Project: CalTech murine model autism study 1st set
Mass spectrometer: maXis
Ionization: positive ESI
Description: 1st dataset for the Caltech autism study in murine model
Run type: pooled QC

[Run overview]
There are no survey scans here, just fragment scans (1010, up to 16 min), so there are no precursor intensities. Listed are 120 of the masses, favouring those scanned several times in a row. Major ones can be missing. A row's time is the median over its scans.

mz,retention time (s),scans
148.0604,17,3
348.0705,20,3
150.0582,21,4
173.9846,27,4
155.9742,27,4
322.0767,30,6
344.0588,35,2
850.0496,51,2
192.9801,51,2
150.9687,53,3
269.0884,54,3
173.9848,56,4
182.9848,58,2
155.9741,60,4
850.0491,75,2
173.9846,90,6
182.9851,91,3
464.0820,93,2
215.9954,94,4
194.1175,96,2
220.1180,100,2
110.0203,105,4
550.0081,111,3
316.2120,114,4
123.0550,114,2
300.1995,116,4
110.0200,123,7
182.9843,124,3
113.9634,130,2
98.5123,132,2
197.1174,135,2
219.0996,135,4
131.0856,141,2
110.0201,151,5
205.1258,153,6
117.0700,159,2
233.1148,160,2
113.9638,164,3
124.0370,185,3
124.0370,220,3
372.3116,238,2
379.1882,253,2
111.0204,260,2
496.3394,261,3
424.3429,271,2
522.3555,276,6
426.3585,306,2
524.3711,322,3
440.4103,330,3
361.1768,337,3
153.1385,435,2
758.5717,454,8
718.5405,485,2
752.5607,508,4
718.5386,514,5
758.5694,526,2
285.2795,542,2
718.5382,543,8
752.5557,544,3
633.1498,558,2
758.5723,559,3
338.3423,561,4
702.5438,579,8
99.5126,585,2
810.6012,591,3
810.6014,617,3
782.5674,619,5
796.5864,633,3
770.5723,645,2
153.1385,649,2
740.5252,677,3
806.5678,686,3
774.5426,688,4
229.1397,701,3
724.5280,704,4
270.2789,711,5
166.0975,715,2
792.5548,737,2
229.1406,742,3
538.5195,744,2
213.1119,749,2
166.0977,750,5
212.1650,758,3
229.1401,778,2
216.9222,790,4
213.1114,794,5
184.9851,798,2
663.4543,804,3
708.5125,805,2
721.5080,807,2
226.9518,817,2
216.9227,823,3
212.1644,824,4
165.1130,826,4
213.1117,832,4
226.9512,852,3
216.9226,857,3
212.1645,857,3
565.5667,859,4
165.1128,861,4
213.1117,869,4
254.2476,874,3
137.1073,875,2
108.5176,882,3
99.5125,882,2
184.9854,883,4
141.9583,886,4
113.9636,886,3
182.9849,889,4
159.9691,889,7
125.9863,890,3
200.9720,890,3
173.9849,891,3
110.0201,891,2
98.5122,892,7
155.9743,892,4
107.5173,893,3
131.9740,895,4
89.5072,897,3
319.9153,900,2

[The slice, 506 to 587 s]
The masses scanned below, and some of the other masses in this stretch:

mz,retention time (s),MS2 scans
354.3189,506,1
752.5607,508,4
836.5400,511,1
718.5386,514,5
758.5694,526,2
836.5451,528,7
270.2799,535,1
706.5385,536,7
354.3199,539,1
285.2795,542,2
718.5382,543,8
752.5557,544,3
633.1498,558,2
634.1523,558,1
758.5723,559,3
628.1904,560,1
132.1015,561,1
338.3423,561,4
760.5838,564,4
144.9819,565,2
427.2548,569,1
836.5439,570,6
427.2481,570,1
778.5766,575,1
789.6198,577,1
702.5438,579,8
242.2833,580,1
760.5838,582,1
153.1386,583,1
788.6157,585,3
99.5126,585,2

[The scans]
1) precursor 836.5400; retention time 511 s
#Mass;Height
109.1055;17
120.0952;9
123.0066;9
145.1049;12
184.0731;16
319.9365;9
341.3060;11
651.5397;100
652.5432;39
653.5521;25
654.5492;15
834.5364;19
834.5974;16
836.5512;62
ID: Tentative composition C46H79NO10P+.

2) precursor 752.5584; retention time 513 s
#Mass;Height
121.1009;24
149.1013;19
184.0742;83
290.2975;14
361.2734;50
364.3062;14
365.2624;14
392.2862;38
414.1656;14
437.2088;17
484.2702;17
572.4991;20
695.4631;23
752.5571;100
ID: Ion C43H79NO7P+, likely [M+H]+ of C43H78NO7P; structure open. Estimated probability 0.75. Class: Glycerophospholipids.
Annotated peaks:
m/z 121.1009 C9H13+
m/z 361.2734 C23H37O3+
m/z 414.1656 C19H29NO7P+
m/z 752.5571 C43H79NO7P+ precursor

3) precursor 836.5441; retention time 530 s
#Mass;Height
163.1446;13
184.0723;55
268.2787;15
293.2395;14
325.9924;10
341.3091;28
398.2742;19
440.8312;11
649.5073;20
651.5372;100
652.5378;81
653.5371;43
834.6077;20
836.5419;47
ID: Level 3: PS 40:6 | C46H78NO10P | [M+H]+. Only the total of carbons and double bonds is known.

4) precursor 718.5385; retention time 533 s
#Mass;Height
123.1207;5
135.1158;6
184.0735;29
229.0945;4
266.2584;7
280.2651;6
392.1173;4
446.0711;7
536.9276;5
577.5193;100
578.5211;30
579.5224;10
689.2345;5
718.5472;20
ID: Ion formula C39H77NO8P+; adduct and structure open. Estimated probability 0.99. Class: Glycerophospholipids.
Annotated peaks:
m/z 135.1158 C10H15+
m/z 184.0735 C5H15NO4P+
m/z 577.5193 C37H69O4+

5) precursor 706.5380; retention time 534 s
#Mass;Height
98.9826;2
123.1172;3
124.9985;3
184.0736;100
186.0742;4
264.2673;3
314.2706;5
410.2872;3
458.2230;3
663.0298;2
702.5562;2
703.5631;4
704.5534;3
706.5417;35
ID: Fragments are those of a phosphatidylcholine. Mass fits PC 30:0, C38H76NO8P, as [M+H]+. Sum composition; the individual chains are not resolved.
Annotated peaks:
m/z 186.0742 C8H12NO4+
m/z 706.5417 C38H77NO8P+ precursor

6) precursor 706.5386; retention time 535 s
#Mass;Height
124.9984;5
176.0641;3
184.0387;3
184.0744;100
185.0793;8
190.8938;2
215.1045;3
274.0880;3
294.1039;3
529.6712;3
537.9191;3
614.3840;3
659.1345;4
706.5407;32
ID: phosphatidylcholine; PC 30:0; C38H76NO8P; [M+H]+. Sum composition; the individual chains are not resolved.
Annotated peaks:
m/z 124.9984 C2H6O4P+
m/z 706.5407 C38H77NO8P+ precursor

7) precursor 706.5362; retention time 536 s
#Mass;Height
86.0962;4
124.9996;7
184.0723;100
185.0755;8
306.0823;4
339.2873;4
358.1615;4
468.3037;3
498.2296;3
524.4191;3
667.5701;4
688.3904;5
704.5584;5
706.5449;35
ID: [M+H]+ of PC 30:0, C38H76NO8P (rule-based lipid annotation). Sum composition; the individual chains are not resolved.
Annotated peaks:
m/z 124.9996 C2H6O4P+
m/z 184.0723 C5H15NO4P+

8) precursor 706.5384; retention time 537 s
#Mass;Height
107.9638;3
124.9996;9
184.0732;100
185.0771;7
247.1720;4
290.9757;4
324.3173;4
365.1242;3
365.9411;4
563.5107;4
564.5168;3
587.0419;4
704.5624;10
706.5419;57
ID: Level 3: PC 30:0 | C38H76NO8P | [M+H]+. Sum composition; the individual chains are not resolved.
Annotated peaks:
m/z 124.9996 C2H6O4P+
m/z 184.0732 C5H15NO4P+
m/z 706.5419 C38H77NO8P+ precursor

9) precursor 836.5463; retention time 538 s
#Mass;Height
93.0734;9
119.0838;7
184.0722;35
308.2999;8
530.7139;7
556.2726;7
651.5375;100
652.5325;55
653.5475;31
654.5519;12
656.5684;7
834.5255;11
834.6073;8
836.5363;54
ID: PS 40:6, C46H78NO10P, [M+H]+; phosphatidylserine by its class-specific fragments. Only the total of carbons and double bonds is known.
Annotated peaks:
m/z 653.5475 C43H73O4+
m/z 836.5363 C46H79NO10P+ precursor

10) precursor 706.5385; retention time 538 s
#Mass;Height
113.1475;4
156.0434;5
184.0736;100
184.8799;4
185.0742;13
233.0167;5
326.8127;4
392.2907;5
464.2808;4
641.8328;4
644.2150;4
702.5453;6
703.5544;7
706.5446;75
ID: PC 30:0, C38H76NO8P, [M+H]+; phosphatidylcholine by its class-specific fragments.
Annotated peaks:
m/z 156.0434 C10H6NO+
m/z 184.0736 C5H15NO4P+
m/z 392.2907 C20H43NO4P+

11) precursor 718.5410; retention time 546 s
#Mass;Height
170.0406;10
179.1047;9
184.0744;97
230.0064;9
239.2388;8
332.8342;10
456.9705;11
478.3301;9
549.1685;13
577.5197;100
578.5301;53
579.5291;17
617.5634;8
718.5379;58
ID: Ion formula C39H77NO8P+; adduct and structure open. Estimated probability 1.00. Class: Glycerophospholipids.
Annotated peaks:
m/z 179.1047 C11H15O2+
m/z 478.3301 C24H49NO6P+
m/z 577.5197 C37H69O4+
m/z 579.5291 C37H71O4+
m/z 718.5379 C39H77NO8P+ precursor

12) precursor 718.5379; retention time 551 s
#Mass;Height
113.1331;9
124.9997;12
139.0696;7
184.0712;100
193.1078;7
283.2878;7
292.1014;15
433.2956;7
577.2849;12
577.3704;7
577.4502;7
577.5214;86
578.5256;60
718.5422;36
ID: Ion formula C39H77NO8P+; adduct and structure open. Estimated probability 0.99. Class: Glycerophospholipids.
Annotated peaks:
m/z 113.1331 C8H17+
m/z 124.9997 C2H6O4P+
m/z 578.5256 C33H73NO4P+
m/z 718.5422 C39H77NO8P+ precursor

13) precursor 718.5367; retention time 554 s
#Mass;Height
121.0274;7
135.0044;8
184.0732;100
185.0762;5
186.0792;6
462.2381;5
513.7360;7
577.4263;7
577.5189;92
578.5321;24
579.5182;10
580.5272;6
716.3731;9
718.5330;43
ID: Ion formula C39H77NO8P+; adduct and structure open. Estimated probability 1.00. Class: Glycerophospholipids.
Annotated peaks:
m/z 121.0274 C7H5O2+
m/z 184.0732 C5H15NO4P+
m/z 577.5189 C37H69O4+
m/z 580.5272 C36H70NO4+
m/z 718.5330 C39H77NO8P+ precursor

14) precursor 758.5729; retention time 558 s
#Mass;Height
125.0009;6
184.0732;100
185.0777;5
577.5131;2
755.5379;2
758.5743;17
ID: Fragments are those of a phosphatidylcholine. Mass fits PC 34:2, C42H80NO8P, as [M+H]+.
Annotated peaks:
m/z 184.0732 C5H15NO4P+
m/z 758.5743 C42H81NO8P+ precursor

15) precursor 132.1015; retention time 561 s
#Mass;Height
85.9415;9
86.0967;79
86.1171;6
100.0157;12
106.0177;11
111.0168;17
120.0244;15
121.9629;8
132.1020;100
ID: Ion C6H14NO2+, likely [M+H]+ of C6H13NO2; structure open. Estimated probability 0.97. Class: Carboxylic acids and derivatives.
Annotated peaks:
m/z 86.0967 C5H12N+ (loss of CH2O2)
m/z 132.1020 C6H14NO2+ precursor
Possible structures for C6H13NO2 [M+H]+ (probability):
Leucine, CC(C)CC(N)C(=O)O: 0.09
Isoleucine, CCC(C)C(N)C(=O)O: 0.04
something else: 0.87

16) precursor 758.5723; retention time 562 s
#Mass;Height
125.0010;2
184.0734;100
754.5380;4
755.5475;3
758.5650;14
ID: phosphatidylcholine; PC 34:2; C42H80NO8P; [M+H]+. Sum composition; the individual chains are not resolved.
Annotated peaks:
m/z 184.0734 C5H15NO4P+
m/z 758.5650 C42H81NO8P+ precursor

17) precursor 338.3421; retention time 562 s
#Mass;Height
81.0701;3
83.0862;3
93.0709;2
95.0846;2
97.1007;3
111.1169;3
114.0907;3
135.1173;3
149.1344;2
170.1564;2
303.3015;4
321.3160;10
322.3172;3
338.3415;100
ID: Tentatively the lipid FA 22:1 amide (C22H43NO, [M+H]+). Estimated probability 0.59.
Annotated peaks:
m/z 81.0701 C6H9+
m/z 83.0862 C6H11+
m/z 95.0846 C7H11+
m/z 97.1007 C7H13+
m/z 111.1169 C8H15+
m/z 114.0907 C6H12NO+
m/z 135.1173 C10H15+
m/z 303.3015 C22H39+ (loss of H2O + NH3)
m/z 321.3160 C22H41O+ (loss of NH3)
m/z 338.3415 C22H44NO+ precursor

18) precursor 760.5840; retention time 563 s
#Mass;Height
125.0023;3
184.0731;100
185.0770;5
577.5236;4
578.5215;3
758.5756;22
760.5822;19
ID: phosphatidylcholine; PC 34:1; C42H82NO8P; [M+H]+. Only the total of carbons and double bonds is known.
Annotated peaks:
m/z 184.0731 C5H15NO4P+
m/z 760.5822 C42H83NO8P+ precursor

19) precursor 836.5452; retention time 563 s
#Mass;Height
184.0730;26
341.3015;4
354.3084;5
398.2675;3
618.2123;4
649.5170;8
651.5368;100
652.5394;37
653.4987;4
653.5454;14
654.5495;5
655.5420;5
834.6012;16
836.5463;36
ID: Level 3: PS 40:6 | C46H78NO10P | [M+H]+. Sum composition; the individual chains are not resolved.
Annotated peaks:
m/z 341.3015 C21H41O3+
m/z 836.5463 C46H79NO10P+ precursor

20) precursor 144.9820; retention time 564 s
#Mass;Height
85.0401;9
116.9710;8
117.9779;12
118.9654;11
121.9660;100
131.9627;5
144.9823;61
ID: Reads as inorganic or metal-containing ion. Estimated probability 0.80.

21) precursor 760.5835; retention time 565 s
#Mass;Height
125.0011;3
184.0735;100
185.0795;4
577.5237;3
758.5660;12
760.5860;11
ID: Fragments are those of a phosphatidylcholine. Mass fits PC 34:1, C42H82NO8P, as [M+H]+.
Annotated peaks:
m/z 184.0735 C5H15NO4P+
m/z 760.5860 C42H83NO8P+ precursor

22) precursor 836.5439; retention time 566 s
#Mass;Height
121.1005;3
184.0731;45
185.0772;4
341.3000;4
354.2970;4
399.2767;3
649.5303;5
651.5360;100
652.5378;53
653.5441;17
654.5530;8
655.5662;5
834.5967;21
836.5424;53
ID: Fragments are those of a phosphatidylserine. Mass fits PS 40:6, C46H78NO10P, as [M+H]+.
Annotated peaks:
m/z 354.2970 C21H40NO3+
m/z 649.5303 C40H74O4P+
m/z 655.5662 C43H75O4+
m/z 836.5424 C46H79NO10P+ precursor

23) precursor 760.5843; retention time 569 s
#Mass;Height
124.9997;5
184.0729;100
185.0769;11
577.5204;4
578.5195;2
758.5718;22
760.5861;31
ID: phosphatidylcholine; PC 34:1; C42H82NO8P; [M+H]+.
Annotated peaks:
m/z 124.9997 C2H6O4P+
m/z 184.0729 C5H15NO4P+
m/z 760.5861 C42H83NO8P+ precursor

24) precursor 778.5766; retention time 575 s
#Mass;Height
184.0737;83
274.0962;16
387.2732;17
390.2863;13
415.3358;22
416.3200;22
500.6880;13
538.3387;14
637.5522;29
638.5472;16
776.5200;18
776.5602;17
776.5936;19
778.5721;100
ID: Level 4: C45H81NO7P+.
Annotated peaks:
m/z 415.3358 C31H43+
m/z 538.3387 C30H51O6P+•
m/z 637.5522 C43H73O3+
m/z 778.5721 C45H81NO7P+ precursor

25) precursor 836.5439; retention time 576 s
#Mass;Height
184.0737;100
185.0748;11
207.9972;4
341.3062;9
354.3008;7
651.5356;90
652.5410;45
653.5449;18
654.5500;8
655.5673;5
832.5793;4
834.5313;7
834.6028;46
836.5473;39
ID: phosphatidylserine; PS 40:6; C46H78NO10P; [M+H]+.
Annotated peaks:
m/z 354.3008 C21H40NO3+
m/z 655.5673 C43H75O4+
m/z 836.5473 C46H79NO10P+ precursor

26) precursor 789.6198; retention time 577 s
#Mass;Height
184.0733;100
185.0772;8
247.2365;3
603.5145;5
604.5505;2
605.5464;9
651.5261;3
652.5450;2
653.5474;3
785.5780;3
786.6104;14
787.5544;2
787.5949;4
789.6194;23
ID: Tentatively the lipid PC 36:1 (C44H86NO8P, [M+H]+). The selected precursor is its M+1 isotope peak. Estimated probability 0.64.

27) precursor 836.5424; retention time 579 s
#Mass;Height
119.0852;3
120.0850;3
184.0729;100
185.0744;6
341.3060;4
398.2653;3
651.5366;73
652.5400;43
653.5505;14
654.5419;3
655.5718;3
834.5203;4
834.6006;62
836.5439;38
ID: Fragments are those of a phosphatidylserine. Mass fits PS 40:6, C46H78NO10P, as [M+H]+. Sum composition; the individual chains are not resolved.
Annotated peaks:
m/z 652.5400 C39H75NO4P+
m/z 653.5505 C43H73O4+
m/z 836.5439 C46H79NO10P+ precursor

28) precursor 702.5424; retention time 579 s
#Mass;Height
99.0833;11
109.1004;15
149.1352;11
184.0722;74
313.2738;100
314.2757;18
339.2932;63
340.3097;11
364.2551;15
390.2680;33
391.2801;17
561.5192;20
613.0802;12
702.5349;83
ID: Ion formula C39H77NO7P+; adduct and structure open. Estimated probability 0.98. Class: Glycerophospholipids.
Annotated peaks:
m/z 109.1004 C8H13+
m/z 184.0722 C5H15NO4P+
m/z 313.2738 C19H37O3+
m/z 339.2932 C24H37N+•
m/z 561.5192 C37H69O3+
m/z 702.5349 C39H77NO7P+ precursor

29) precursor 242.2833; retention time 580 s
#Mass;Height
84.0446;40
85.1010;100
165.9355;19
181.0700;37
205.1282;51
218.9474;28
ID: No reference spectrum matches. No confident formula.

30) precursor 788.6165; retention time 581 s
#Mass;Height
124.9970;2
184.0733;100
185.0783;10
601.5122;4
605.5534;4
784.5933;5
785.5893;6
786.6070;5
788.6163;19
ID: Fragments are those of a phosphatidylcholine. Mass fits PC 36:1, C44H86NO8P, as [M+H]+. Sum composition; the individual chains are not resolved.
Annotated peaks:
m/z 184.0733 C5H15NO4P+
m/z 788.6163 C44H87NO8P+ precursor

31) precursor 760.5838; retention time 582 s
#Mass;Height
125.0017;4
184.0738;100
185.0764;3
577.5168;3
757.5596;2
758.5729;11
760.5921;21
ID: Level 3: PC 34:1 | C42H82NO8P | [M+H]+.

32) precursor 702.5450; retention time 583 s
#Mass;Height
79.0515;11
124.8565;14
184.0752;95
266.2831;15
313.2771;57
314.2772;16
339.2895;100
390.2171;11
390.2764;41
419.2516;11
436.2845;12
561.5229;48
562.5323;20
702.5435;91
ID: Ion formula C39H77NO7P+; adduct and structure open. Estimated probability 0.96. Class: Glycerophospholipids.
Annotated peaks:
m/z 184.0752 C12H10NO+
m/z 266.2831 C18H36N+
m/z 313.2771 C22H35N+•
m/z 339.2895 C21H39O3+
m/z 390.2764 C20H41NO4P+
m/z 419.2516 C21H40O6P+
m/z 561.5229 C37H69O3+
m/z 562.5323 C33H73NO3P+
m/z 702.5435 C39H77NO7P+ precursor

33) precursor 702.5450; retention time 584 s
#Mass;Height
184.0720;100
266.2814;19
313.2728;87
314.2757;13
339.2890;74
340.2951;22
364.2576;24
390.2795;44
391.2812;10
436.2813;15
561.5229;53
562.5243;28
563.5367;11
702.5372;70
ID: Ion formula C39H77NO7P+; adduct and structure open. Estimated probability 0.98. Class: Glycerophospholipids.
Annotated peaks:
m/z 184.0720 C5H15NO4P+
m/z 266.2814 C18H36N+
m/z 313.2728 C19H37O3+
m/z 339.2890 C21H39O3+
m/z 364.2576 C18H39NO4P+
m/z 436.2813 C21H43NO6P+
m/z 561.5229 C37H69O3+
m/z 563.5367 C37H71O3+
m/z 702.5372 C39H77NO7P+ precursor

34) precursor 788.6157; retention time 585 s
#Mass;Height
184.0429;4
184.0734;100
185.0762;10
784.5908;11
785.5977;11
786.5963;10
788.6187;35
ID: [M+H]+ of PC 36:1, C44H86NO8P (rule-based lipid annotation).
Annotated peaks:
m/z 184.0734 C5H15NO4P+
m/z 788.6187 C44H87NO8P+ precursor

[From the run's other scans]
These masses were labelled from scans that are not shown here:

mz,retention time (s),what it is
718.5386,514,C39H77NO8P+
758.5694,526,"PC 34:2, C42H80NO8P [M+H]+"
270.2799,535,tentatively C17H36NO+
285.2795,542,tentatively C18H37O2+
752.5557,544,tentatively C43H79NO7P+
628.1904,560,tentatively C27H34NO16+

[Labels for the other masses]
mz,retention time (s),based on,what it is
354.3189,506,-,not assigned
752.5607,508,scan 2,probably C43H78NO7P [M+H]+
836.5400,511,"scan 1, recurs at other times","tentatively C46H79NO10P+ (perhaps background, or a peak's tail)"
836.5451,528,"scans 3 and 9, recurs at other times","PS 40:6, C46H78NO10P [M+H]+ (perhaps background, or a peak's tail)"
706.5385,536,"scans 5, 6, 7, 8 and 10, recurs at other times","PC 30:0, C38H76NO8P [M+H]+ (perhaps background, or a peak's tail)"
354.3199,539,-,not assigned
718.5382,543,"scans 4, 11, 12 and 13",C39H77NO8P+
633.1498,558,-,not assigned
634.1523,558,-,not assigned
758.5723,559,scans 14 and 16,"PC 34:2, C42H80NO8P [M+H]+"
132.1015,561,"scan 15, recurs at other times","probably C6H13NO2 [M+H]+ (perhaps background, or a peak's tail)"
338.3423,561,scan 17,"tentatively FA 22:1 amide, C22H43NO [M+H]+, usually a lab contaminant"
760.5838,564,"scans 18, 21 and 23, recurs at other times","PC 34:1, C42H82NO8P [M+H]+ (perhaps background, or a peak's tail)"
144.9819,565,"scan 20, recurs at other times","probably an inorganic or metal-containing ion (perhaps background, or a peak's tail)"
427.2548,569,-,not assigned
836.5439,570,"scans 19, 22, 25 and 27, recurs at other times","PS 40:6, C46H78NO10P [M+H]+ (perhaps background, or a peak's tail)"
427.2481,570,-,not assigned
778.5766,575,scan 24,C45H81NO7P+
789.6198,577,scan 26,perhaps an isotope peak of C44H87NO8P+
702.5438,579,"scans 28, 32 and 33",C39H77NO7P+
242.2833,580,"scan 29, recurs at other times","not assigned (perhaps background, or a peak's tail)"
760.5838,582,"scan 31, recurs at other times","PC 34:1, C42H82NO8P [M+H]+ (perhaps background, or a peak's tail)"
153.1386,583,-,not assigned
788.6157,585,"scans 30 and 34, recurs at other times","PC 36:1, C44H86NO8P [M+H]+ (perhaps background, or a peak's tail)"
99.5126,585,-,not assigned